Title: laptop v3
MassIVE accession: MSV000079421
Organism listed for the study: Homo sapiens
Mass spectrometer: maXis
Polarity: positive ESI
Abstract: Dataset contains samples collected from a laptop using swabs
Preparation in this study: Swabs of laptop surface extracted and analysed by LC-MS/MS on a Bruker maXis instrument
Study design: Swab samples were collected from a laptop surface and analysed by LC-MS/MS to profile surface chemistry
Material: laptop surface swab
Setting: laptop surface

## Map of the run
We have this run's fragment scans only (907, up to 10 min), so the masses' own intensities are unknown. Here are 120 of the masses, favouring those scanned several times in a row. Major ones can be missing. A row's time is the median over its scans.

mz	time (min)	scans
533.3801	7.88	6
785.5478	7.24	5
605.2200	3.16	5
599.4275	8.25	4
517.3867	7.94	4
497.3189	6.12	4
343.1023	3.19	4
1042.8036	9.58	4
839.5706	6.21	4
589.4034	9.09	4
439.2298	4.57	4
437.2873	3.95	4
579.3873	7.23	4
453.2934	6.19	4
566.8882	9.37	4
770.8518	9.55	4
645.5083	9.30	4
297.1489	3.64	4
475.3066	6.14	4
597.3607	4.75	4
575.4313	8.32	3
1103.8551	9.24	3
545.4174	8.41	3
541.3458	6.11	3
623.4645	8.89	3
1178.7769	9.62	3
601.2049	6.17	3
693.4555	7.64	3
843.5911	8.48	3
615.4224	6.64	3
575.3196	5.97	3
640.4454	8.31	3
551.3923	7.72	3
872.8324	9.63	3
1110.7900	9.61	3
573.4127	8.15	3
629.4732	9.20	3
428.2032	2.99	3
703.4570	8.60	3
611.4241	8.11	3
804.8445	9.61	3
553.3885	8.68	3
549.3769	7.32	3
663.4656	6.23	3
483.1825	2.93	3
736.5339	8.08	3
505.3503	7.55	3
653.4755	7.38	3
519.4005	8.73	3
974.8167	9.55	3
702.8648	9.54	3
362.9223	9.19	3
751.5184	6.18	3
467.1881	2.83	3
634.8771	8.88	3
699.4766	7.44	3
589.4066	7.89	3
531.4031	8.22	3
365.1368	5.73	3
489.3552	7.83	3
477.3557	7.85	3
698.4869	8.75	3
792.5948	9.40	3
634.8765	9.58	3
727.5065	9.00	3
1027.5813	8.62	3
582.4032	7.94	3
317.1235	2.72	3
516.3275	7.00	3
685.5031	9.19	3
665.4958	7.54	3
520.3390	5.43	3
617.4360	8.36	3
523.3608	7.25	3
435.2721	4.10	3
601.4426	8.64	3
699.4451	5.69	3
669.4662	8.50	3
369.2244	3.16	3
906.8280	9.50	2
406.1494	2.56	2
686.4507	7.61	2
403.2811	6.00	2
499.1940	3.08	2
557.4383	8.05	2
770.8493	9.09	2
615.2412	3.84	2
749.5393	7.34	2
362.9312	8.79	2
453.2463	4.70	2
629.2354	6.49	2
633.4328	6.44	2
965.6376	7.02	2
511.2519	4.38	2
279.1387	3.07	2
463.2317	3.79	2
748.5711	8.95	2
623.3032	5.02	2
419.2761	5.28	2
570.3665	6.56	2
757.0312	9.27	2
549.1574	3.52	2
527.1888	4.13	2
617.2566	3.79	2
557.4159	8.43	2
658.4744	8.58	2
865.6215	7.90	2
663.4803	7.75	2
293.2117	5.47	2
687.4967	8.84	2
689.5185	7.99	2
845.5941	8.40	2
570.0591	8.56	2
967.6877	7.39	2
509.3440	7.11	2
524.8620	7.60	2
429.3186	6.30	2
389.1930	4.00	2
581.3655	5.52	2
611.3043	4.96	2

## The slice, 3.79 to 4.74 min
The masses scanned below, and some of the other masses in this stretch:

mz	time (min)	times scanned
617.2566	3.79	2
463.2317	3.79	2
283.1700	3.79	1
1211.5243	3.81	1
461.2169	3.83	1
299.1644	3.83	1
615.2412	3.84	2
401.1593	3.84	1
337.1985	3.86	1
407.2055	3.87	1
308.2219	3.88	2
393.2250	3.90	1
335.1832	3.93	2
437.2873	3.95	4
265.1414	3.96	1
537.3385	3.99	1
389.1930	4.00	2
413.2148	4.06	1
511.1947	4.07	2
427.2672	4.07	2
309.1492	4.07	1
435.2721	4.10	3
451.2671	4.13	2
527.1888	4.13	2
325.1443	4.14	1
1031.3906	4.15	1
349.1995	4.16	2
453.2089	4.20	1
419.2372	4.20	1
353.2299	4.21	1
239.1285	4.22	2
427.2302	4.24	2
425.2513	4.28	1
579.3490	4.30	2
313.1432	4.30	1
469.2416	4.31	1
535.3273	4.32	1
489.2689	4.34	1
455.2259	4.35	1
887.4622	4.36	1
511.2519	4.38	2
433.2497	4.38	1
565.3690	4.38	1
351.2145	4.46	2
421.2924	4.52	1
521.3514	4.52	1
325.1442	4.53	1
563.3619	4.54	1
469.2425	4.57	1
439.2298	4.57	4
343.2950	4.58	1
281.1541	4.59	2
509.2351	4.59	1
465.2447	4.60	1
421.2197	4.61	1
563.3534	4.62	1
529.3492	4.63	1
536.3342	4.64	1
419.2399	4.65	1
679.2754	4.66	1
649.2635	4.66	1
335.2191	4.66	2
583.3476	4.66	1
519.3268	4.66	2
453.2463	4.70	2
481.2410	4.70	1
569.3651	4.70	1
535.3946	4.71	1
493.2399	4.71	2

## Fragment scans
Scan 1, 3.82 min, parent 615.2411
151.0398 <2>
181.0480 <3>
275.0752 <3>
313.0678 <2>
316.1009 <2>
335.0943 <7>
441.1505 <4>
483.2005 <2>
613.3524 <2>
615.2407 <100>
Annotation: Ion formula probably C30H40NaO12+. Estimated probability 0.83.
Peaks: m/z 151.0398 C8H7O3+; m/z 181.0480 C7H10NaO4+; m/z 313.0678 C15H14NaO6+; m/z 335.0943 C11H20NaO10+; m/z 441.1505 C22H26NaO8+; m/z 615.2407 C30H40NaO12+ (precursor)

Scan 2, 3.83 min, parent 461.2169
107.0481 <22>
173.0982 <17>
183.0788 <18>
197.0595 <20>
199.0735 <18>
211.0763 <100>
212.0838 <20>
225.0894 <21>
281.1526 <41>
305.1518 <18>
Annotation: Ion formula probably C25H33O8+.

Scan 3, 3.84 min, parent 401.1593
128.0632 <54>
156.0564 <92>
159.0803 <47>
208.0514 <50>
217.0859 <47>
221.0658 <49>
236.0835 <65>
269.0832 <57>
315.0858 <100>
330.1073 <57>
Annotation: Likely formula C22H24O7 ([M+H]+, ion C22H25O7+).

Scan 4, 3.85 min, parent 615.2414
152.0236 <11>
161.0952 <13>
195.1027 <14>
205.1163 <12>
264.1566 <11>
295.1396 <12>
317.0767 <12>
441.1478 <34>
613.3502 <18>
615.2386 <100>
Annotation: Ion formula probably C30H40NaO12+. A better scan would help confirm this. Estimated probability 0.81.
Peaks: m/z 152.0236 C9H5NaO+•; m/z 161.0952 C11H13O+; m/z 195.1027 C11H15O3+; m/z 295.1396 C12H23O8+; m/z 317.0767 C18H14NaO4+; m/z 615.2386 C30H40NaO12+ (precursor)

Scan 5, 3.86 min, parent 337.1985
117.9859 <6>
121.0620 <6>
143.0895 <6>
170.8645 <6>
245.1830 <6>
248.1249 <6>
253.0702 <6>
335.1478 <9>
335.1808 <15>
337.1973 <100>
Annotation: Ion formula probably C17H30NaO5+. This spectrum alone may not be enough to confirm it.

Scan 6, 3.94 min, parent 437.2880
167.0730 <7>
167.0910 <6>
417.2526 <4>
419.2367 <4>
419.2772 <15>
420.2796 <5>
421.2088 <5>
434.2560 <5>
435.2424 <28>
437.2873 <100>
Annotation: Mass differences fit H2O to 419.2772. No formula scored well. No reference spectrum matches.

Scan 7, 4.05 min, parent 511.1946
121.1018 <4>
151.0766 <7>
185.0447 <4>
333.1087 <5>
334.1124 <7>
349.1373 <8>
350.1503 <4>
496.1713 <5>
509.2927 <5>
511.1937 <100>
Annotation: Ion formula probably C26H32NaO9+.

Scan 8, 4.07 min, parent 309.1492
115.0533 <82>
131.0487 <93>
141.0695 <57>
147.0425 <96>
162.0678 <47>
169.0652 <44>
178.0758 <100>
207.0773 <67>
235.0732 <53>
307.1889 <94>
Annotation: Ion formula probably C20H21O3+.

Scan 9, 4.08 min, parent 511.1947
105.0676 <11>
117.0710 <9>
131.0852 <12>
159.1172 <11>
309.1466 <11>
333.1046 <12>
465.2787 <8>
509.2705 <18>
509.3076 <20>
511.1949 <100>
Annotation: Ion formula probably C26H32NaO9+. A better scan would help confirm this.

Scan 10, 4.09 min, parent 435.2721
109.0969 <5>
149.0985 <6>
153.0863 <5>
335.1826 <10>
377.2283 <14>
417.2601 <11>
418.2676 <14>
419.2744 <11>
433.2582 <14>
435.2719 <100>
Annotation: Mass differences fit H2O to 417.2601. No formula scored well. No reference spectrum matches.

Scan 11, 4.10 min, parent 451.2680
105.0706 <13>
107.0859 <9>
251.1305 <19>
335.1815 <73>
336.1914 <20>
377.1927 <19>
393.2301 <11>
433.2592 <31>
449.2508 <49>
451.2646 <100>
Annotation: Mass differences fit H2O to 433.2592. Small ions: 107.0859 C8H11+, 105.0706 C8H9+. No formula scored well. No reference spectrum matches.

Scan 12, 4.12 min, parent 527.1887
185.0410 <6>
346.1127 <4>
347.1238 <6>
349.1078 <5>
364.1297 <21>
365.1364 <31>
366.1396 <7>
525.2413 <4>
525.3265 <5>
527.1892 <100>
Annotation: Ion formula probably C26H32NaO10+. Estimated probability 0.83.
Peaks: m/z 185.0410 C6H10NaO5+; m/z 347.1238 C20H20NaO4+; m/z 364.1297 C20H21NaO5+•; m/z 365.1364 C20H22NaO5+; m/z 527.1892 C26H32NaO10+ (precursor)

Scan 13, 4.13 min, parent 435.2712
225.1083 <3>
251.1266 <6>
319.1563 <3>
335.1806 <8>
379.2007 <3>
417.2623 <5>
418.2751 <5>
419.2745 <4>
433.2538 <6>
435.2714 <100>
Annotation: Ion formula probably C23H40NaO6+.

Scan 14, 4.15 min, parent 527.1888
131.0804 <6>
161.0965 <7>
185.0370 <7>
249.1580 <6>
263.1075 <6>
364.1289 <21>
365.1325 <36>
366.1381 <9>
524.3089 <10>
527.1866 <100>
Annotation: Ion formula probably C26H32NaO10+.

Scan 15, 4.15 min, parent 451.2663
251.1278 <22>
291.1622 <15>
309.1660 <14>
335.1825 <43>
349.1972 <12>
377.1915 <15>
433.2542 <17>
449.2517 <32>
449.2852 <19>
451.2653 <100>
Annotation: Mass differences fit H2O to 433.2542. No formula scored well. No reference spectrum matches.

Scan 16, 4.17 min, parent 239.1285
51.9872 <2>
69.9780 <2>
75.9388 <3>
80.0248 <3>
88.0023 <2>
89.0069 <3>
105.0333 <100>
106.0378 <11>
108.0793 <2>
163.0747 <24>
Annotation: Likely formula C13H18O4 ([M+H]+, ion C13H19O4+). Estimated probability 0.75. Class: Benzene and substituted derivatives. A better scan would help confirm this.
Peaks: m/z 105.0333 C7H5O+; m/z 163.0747 C10H11O2+ (C3H8O2 lost)
Structure candidates for C13H18O4 [M+H]+, most likely first: 1-(2-hydroxypropoxy)propan-2-yl benzoate, CC(O)COCC(C)OC(=O)c1ccccc1 0.06; 2-(2-hydroxypropoxy)propyl benzoate, CC(O)COC(C)COC(=O)c1ccccc1 0.05; 3-(3-hydroxypropoxy)propyl benzoate, O=C(OCCCOCCCO)c1ccccc1 0.04; none of these 0.85

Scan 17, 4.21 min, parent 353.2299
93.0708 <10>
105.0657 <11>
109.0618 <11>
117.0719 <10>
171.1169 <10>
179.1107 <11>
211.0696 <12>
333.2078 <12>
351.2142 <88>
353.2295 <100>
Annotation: Small ions: 171.1169 C13H15+, 105.0657 C3H9N2O2+, 93.0708 C7H9+. No formula scored well. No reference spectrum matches.

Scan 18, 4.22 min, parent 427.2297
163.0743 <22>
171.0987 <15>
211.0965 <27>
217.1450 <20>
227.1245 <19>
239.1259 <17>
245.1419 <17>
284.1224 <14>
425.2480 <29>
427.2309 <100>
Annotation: Ion formula probably C20H36NaO8+. This ion alone may not settle the call.

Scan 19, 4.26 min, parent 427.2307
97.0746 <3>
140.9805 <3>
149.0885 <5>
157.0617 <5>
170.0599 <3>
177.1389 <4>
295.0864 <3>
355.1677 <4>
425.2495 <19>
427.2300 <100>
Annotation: Ion formula probably C20H36NaO8+. This ion alone may not settle the call.

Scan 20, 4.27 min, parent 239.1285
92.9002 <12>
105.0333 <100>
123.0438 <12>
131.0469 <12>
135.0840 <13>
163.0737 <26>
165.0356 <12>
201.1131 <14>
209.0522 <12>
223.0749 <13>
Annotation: The ion is C13H19O4+. A better scan would help confirm this. Some main peaks are unassigned, so the spectrum may be mixed.

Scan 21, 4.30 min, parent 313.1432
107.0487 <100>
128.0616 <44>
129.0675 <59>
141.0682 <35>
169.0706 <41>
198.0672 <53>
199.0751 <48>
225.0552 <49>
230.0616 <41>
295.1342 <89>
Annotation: Likely formula C19H20O4 ([M+H]+, ion C19H21O4+). Some main peaks are unassigned, so the spectrum may be mixed.

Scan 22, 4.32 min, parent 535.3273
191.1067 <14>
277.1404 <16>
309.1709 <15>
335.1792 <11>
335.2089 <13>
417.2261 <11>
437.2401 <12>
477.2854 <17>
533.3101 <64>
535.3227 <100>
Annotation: No formula scored well. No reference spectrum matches.

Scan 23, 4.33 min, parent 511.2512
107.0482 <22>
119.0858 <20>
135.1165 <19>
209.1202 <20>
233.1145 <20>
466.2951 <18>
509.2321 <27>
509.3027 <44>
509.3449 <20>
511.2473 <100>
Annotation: Ion formula probably C22H35N6O8+. This spectrum alone may not be enough to confirm it. Estimated probability 0.58.
Peaks: m/z 107.0482 C7H7O+; m/z 119.0858 C9H11+; m/z 135.1165 C10H15+; m/z 209.1202 C15H15N+•; m/z 511.2473 C22H35N6O8+ (precursor)
Structure candidates for C22H34N6O8 [M+H]+, most likely first: CC(NC(=O)C1CCCN1C(=O)CNC(=O)C1CC(O)CN1C(=O)C1CCCN1C(=O)CN)C(=O)O 0.39; none of these 0.61

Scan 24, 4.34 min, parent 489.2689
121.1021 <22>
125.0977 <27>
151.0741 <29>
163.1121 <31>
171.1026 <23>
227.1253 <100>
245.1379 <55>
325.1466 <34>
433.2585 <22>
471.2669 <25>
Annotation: The ion at 245.1379 would be the monomer if this is a proton-bound dimer. Small ions: 163.1121 C11H15O+, 121.1021 C9H13+. No formula scored well. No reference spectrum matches.

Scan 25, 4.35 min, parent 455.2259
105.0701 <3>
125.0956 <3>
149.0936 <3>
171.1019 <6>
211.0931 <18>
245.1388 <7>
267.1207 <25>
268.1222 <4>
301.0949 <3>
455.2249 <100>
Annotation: Ion formula probably C21H36NaO9+. A better scan would help confirm this. Estimated probability 0.80.
Peaks: m/z 105.0701 C8H9+; m/z 125.0956 C8H13O+; m/z 149.0936 C8H14NaO+; m/z 171.1019 C9H15O3+; m/z 211.0931 C9H16NaO4+; m/z 245.1388 C12H21O5+; m/z 267.1207 C12H20NaO5+; m/z 455.2249 C21H36NaO9+ (precursor)

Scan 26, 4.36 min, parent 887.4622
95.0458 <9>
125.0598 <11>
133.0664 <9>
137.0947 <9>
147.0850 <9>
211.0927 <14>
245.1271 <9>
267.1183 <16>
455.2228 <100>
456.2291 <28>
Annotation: Ion formula probably C42H72NaO18+.
Peaks: m/z 95.0458 C4H8NaO+; m/z 125.0598 C7H9O2+; m/z 211.0927 C9H16NaO4+; m/z 267.1183 C21H15+

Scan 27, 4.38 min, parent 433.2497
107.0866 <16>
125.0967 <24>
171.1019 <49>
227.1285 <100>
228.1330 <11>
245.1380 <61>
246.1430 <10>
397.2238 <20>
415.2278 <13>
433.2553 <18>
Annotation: Reads as magnesium adduct ion (MgC18H39N3O5S+). Estimated probability 0.54.

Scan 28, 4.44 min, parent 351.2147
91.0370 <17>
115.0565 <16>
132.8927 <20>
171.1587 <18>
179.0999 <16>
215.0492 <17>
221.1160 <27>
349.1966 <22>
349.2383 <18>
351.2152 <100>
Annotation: Ion formula probably C20H31O5+. A better scan would help confirm this. Some main peaks are unassigned, so the spectrum may be mixed.

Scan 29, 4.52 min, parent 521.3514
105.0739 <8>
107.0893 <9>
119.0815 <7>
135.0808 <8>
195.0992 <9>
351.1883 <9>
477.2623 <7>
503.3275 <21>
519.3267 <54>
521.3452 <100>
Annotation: Small ions: 135.0808 C9H11O+. No formula scored well. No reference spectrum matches.

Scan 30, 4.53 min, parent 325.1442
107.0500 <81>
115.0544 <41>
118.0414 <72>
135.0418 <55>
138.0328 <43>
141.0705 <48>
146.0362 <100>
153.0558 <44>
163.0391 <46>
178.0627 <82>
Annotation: Ion formula probably C20H21O4+. Estimated probability 0.69.
Peaks: m/z 107.0500 C7H7O+; m/z 115.0544 C9H7+; m/z 118.0414 C8H6O+•; m/z 141.0705 C11H9+; m/z 146.0362 C9H6O2+•; m/z 163.0391 C9H7O3+; m/z 178.0627 C10H10O3+•
Structure candidates for C20H20O4 [M+H]+, most likely first: Licarin, CC=Cc1cc(OC)c2c(c1)C(C)C(c1ccc3c(c1)OCO3)O2 0.38; C=CCc1cc(OC)c2c(c1)C(C)C(c1ccc3c(c1)OCO3)O2 0.05; none of these 0.57

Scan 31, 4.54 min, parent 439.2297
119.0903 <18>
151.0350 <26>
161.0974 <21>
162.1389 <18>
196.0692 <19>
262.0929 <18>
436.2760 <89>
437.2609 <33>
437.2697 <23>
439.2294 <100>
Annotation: Ion formula probably C21H36NaO8+.

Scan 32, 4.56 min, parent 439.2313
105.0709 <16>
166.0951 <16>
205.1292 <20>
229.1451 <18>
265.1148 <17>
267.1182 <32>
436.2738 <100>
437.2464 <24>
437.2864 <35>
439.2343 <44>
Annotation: Small ions: 105.0709 C8H9+. No formula scored well. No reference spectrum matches.

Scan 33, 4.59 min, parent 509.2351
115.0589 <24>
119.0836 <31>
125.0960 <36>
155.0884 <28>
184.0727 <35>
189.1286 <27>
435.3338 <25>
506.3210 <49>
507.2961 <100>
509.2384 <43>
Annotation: No formula scored well. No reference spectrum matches.

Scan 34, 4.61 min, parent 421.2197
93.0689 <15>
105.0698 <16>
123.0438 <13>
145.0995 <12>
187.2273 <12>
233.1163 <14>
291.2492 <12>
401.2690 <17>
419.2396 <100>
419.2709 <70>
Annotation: Small ions: 105.0698 C8H9+. No formula scored well. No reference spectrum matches.

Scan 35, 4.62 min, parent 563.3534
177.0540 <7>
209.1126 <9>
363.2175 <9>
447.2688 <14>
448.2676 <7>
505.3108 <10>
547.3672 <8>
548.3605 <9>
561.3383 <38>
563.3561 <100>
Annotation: Ion formula probably C30H52NaO8+. A better scan would help confirm this.

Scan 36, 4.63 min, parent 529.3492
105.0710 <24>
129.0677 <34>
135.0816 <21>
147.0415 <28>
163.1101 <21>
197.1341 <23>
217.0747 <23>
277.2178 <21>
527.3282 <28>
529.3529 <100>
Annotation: Ion formula probably C30H50NaO6+. A better scan would help confirm this.

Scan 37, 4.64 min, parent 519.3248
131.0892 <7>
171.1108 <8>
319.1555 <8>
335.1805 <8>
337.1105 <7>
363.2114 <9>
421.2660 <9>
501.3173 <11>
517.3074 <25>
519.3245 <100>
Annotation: Candidate ion formulas, none certain: C29H47N2O4S+, score 0.72. Assuming C29H47N2O4S+: assigned ions: 501.3173 C29H45N2O3S+, 421.2660 C27H37N2S+, 363.2114 C20H31N2O2S+, 335.1805 C18H27N2O2S+, 131.0892 C7H15S+. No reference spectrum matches.

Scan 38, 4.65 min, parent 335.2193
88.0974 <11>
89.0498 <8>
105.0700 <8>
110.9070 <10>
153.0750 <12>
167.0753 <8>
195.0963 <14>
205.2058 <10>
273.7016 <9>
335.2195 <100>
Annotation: Ion formula probably C18H32NaO4+. A better scan would help confirm this.

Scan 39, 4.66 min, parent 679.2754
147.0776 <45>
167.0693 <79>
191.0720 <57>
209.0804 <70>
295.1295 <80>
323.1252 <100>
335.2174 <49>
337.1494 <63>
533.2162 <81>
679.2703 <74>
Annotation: Mass differences fit C6H10O4 to 533.2162. No formula scored well. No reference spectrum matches.

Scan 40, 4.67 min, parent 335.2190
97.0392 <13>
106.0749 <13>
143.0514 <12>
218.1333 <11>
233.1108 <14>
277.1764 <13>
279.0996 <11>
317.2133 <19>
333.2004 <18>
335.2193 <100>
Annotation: Ion formula probably C18H32NaO4+. A better scan would help confirm this.

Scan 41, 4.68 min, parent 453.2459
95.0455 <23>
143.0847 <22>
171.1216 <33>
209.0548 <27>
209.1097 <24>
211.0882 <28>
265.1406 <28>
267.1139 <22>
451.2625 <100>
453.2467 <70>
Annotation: Small ions: 143.0847 C11H11+. No formula scored well. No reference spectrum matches.

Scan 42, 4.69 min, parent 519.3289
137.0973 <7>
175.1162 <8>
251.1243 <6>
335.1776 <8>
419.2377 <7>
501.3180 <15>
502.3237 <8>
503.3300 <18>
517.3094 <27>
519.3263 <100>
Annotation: Ion formula probably C28H48NaO7+. A better scan would help confirm this.

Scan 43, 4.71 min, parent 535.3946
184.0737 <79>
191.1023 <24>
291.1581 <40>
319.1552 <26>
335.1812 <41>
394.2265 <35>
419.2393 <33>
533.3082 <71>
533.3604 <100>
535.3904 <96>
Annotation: No formula scored well. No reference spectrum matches.

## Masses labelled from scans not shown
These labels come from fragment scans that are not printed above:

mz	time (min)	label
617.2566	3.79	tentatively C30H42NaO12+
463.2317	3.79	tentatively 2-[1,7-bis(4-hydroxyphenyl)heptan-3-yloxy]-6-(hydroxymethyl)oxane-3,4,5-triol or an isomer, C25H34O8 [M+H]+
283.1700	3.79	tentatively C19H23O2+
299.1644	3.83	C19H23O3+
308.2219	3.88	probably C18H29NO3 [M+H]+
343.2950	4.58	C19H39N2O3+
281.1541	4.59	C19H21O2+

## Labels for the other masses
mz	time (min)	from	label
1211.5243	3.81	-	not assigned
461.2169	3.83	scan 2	tentatively C25H33O8+
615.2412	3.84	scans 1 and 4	tentatively C30H40NaO12+
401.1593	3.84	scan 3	probably C22H24O7 [M+H]+
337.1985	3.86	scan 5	tentatively C17H30NaO5+
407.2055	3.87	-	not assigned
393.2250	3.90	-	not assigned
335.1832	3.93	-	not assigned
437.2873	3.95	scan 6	not assigned
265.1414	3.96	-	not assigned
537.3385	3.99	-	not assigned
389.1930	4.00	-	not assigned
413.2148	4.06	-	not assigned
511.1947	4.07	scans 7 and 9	tentatively C26H32NaO9+
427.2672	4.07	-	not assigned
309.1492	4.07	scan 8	tentatively C20H21O3+
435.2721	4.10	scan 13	tentatively C23H40NaO6+
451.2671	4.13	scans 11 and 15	not assigned
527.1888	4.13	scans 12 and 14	tentatively C26H32NaO10+
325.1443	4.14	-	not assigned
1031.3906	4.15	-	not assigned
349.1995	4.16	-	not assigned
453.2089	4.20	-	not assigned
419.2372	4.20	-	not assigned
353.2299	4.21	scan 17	not assigned
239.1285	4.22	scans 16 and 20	probably C13H18O4 [M+H]+
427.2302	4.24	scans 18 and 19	tentatively C20H36NaO8+
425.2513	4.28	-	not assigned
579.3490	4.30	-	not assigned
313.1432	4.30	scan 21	probably C19H20O4 [M+H]+ (the spectrum may be mixed)
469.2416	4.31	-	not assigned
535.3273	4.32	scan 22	not assigned
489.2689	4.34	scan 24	not assigned
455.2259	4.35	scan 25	tentatively C21H36NaO9+
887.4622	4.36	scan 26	tentatively C42H72NaO18+
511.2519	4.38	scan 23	tentatively C22H35N6O8+
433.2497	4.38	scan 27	probably a magnesium adduct ion
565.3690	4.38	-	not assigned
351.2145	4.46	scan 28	tentatively C20H31O5+ (the spectrum may be mixed)
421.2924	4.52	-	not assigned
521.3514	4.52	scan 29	not assigned
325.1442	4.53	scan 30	tentatively C20H21O4+
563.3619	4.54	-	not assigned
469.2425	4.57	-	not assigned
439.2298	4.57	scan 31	tentatively C21H36NaO8+
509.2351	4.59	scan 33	not assigned
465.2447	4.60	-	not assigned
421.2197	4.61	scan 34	not assigned
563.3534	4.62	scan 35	tentatively C30H52NaO8+
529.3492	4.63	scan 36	tentatively C30H50NaO6+
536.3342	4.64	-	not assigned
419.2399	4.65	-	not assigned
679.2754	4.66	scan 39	not assigned
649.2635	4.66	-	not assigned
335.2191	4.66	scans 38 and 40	tentatively C18H32NaO4+
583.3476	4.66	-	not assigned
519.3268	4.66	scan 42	tentatively C28H48NaO7+
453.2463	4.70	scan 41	not assigned
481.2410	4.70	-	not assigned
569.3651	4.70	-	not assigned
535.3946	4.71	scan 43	not assigned
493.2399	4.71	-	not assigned